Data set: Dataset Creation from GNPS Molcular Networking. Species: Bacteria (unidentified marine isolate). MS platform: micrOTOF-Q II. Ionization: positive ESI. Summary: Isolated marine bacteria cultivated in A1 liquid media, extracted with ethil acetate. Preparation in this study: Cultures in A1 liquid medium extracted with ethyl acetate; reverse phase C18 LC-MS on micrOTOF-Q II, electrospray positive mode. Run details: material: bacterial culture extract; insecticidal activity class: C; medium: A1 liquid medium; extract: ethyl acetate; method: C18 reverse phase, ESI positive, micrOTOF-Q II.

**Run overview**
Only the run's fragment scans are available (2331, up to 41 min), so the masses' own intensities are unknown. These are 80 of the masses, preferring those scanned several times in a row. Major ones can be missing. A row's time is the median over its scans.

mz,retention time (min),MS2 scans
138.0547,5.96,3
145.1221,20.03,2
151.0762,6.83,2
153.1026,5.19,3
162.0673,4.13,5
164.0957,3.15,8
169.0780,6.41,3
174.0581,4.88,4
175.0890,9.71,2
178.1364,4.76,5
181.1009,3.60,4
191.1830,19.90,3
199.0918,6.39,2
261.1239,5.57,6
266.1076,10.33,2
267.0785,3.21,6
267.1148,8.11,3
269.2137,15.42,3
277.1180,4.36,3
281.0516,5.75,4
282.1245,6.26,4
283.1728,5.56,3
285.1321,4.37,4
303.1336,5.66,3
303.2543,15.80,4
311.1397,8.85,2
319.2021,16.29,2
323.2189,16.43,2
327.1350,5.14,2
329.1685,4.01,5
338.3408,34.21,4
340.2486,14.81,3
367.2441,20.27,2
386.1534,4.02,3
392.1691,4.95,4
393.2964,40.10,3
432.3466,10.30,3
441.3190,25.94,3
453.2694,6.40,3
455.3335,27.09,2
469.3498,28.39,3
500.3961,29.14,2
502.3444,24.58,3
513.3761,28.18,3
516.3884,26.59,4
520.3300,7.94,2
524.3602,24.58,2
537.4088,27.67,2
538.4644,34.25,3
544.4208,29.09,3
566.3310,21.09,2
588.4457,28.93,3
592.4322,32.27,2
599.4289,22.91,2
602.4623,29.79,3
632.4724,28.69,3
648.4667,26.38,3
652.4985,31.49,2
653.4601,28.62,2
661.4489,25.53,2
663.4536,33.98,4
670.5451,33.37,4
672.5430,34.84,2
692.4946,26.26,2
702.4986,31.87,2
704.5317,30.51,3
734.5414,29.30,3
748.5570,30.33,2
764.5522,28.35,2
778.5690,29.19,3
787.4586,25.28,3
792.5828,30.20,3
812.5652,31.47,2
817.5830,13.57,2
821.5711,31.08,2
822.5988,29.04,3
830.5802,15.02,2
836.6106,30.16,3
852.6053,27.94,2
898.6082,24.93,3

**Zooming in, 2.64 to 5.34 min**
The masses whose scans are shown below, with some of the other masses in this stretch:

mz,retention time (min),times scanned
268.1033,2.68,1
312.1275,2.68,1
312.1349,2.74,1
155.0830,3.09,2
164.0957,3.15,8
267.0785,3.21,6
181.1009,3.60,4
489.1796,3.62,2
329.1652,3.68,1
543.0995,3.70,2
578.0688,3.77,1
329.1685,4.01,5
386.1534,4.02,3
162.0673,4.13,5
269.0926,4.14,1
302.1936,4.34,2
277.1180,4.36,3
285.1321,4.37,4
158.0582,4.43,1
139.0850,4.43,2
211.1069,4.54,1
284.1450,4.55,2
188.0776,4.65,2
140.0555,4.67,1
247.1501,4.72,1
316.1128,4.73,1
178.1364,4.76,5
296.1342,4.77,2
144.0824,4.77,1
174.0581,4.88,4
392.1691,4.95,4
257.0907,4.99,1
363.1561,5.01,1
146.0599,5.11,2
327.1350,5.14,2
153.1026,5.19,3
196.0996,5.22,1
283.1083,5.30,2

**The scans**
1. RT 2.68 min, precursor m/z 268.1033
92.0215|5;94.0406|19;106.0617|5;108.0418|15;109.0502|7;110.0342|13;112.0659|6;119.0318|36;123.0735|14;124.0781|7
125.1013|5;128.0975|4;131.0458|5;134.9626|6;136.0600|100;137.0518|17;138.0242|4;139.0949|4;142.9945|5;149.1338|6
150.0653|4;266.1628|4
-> Ion C10H14N5O4+, likely [M+H]+ of C10H13N5O4; structure open. Confidence 0.96. Class: Purine nucleosides.
Assigned peaks: 94.0406: C4H4N3+; 110.0342: C4H4N3O+; 131.0458: C4H7N2O3+; 150.0653: C7H8N3O+
Candidates for C10H13N5O4 [M+H]+, with the chance of each: 0.25 Adenosine, Nc1ncnc2c1ncn2C1OC(CO)C(O)C1O; 0.05 2-(hydroxymethyl)-5-(2-imino-1H-purin-9-yl)oxolane-3,4-diol, N=c1nc2c(c[nH]1)ncn2C1OC(CO)C(O)C1O; 0.04 2-(6-aminopurin-9-yl)-5-(hydroxymethyl)oxolane-2,4-diol, Nc1ncnc2c1ncn2C1(O)CC(O)C(CO)O1; 0.03 2-(6-aminopurin-9-yl)oxane-3,4,5-triol, Nc1ncnc2c1ncn2C1OCC(O)C(O)C1O; 0.63 none of these

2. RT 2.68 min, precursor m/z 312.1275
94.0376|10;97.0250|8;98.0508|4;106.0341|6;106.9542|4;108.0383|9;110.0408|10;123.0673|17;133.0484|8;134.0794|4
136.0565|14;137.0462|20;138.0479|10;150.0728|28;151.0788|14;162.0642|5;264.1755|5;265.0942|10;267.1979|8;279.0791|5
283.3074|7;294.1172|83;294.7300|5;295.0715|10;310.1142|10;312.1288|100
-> Losses from the precursor: H2O to 294.1172, C6H10O5 to 150.0728. By mass alone: 134.0794 C5H12NO3+. Formula: undetermined. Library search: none.

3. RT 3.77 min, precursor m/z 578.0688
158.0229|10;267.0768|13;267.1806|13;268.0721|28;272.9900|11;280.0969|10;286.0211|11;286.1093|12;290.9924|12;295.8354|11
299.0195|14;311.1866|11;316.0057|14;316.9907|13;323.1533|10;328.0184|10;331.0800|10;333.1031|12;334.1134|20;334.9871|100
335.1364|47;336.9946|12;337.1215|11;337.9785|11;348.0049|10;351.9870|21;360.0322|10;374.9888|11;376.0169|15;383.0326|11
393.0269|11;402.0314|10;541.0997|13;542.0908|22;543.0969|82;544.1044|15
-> Losses from the precursor: HCl to 542.0908, C8H13NO5 to 374.9888. Formula: undetermined. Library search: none.

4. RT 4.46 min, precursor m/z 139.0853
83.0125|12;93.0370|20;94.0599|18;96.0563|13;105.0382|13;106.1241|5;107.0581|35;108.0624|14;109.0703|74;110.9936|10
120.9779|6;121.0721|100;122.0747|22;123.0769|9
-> Tentative composition C7H11N2O+. This scan alone may not settle the call. Some main peaks are unassigned, so the spectrum may be mixed.

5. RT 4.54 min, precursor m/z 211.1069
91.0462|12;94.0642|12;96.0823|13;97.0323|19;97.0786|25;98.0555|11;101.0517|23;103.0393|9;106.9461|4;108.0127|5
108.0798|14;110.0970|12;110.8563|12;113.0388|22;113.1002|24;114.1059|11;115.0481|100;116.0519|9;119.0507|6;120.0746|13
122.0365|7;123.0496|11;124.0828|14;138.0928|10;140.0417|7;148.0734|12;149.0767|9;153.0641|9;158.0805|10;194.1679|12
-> By mass alone: 115.0481 C4H7N2O2+, 110.0970 C7H12N+. Formula: undetermined. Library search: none.

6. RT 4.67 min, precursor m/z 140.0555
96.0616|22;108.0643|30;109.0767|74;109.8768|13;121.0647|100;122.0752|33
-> By mass alone: 108.0643 C3H10NO3+. Formula: undetermined. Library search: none.

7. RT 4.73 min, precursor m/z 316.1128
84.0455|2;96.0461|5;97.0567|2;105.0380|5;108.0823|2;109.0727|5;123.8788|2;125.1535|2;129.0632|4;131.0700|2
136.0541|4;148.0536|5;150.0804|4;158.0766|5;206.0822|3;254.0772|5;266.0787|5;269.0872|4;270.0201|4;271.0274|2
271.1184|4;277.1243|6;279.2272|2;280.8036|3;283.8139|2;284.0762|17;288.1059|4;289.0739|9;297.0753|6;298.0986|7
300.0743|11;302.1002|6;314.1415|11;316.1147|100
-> Losses from the precursor: H2O to 298.0986. By mass alone: 84.0455 C4H6NO+. Formula: undetermined. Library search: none.

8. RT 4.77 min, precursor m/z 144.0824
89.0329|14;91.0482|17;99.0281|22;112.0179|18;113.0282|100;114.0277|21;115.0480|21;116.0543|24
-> Tentative composition C10H10N+. This scan alone may not settle the call. Some main peaks are unassigned, so the spectrum may be mixed.

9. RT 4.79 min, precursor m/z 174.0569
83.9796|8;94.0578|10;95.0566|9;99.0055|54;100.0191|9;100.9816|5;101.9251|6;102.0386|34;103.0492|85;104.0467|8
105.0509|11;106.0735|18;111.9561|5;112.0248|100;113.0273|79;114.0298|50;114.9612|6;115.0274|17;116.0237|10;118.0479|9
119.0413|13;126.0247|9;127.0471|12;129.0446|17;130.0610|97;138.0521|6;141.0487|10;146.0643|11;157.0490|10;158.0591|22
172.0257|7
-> Tentative composition C10H8NO2+. This scan alone may not settle the call. Some main peaks are unassigned, so the spectrum may be mixed.

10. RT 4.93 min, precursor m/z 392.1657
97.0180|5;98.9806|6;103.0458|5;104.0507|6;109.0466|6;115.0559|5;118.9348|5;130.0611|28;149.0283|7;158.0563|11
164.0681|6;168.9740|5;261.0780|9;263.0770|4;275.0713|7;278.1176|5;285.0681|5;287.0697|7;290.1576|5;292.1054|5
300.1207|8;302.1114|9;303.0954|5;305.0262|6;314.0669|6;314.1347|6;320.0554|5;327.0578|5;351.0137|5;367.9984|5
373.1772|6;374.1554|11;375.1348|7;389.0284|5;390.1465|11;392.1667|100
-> Losses from the precursor: NH3 to 375.1348, H2O to 374.1554. Candidate ion formulas, none certain: C19H26N3O4S+, score 0.32. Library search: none.

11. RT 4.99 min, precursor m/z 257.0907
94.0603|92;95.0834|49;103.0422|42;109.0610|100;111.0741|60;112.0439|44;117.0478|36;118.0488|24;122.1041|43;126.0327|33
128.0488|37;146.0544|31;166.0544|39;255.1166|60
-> Losses from the precursor: C5H7NO3 to 128.0488. By mass alone: 118.0488 C4H8NO3+. Formula: undetermined. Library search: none.

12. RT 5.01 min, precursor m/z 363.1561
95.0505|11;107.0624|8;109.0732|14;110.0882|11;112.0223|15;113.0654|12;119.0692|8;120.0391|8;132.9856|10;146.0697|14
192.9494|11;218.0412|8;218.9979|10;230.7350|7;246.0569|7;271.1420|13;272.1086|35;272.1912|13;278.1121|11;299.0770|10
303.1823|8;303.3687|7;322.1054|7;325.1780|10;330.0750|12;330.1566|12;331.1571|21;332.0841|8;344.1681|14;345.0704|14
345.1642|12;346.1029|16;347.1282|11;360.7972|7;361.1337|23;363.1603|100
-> By mass alone: 119.0692 C5H11O3+, 95.0505 C6H7O+. Formula: undetermined. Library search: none.

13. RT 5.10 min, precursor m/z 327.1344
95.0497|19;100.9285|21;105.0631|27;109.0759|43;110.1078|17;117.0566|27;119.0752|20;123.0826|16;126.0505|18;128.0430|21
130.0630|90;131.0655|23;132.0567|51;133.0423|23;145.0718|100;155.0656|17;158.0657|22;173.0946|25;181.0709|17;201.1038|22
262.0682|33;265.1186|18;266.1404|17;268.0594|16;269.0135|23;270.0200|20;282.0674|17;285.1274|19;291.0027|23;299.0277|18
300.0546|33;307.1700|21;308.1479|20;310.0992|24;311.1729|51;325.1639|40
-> Losses from the precursor: C3H9N to 268.0594. Formula: undetermined. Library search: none.

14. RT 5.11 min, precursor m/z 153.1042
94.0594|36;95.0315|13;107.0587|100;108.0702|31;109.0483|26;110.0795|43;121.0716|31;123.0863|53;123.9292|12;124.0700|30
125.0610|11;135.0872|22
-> Tentative composition C8H13N2O+. This scan alone may not settle the call. Some main peaks are unassigned, so the spectrum may be mixed.

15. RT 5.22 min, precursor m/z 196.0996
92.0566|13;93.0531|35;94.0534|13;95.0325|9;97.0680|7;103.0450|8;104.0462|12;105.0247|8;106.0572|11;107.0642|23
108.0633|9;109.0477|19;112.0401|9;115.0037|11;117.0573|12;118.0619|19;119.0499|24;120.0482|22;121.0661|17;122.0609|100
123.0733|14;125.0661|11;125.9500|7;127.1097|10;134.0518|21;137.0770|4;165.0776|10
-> Losses from the precursor: C2H5NO2 to 121.0661. By mass alone: 112.0401 C5H6NO2+, 108.0633 C3H10NO3+, 93.0531 C3H9O3+. Formula: undetermined. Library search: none.

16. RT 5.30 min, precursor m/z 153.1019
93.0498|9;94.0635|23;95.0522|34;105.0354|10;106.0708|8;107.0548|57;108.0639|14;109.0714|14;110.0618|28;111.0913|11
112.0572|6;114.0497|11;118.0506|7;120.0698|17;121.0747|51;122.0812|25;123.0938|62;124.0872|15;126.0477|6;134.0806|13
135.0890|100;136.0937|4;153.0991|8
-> Ion C8H13N2O+, likely [M+H]+ of C8H12N2O; structure open.

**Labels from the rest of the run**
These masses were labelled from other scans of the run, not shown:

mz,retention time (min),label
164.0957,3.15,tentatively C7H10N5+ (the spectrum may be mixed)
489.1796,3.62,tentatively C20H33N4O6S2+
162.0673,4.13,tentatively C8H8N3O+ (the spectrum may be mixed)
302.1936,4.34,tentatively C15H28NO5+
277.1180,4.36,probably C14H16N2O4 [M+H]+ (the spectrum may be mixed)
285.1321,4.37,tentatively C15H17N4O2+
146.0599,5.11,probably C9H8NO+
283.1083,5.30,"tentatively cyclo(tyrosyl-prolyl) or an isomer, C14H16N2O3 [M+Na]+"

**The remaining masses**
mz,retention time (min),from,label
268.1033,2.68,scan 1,probably C10H13N5O4 [M+H]+
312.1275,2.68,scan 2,unknown
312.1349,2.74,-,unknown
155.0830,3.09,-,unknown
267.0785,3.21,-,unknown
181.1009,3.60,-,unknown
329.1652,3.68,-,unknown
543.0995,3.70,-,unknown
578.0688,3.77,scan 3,unknown
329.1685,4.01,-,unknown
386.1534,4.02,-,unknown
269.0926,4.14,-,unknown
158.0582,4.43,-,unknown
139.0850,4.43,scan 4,tentatively C7H11N2O+ (the spectrum may be mixed)
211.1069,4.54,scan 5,unknown
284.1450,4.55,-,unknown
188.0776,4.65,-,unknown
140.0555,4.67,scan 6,unknown
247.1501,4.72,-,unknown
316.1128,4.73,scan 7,unknown
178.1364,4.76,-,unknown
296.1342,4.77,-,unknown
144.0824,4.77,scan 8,tentatively C10H10N+ (the spectrum may be mixed)
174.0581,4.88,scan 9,tentatively C10H8NO2+ (the spectrum may be mixed)
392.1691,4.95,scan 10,unknown
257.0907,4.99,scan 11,unknown
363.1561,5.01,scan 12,unknown
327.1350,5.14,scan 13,unknown
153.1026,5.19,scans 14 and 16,probably C8H12N2O [M+H]+
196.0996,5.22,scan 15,unknown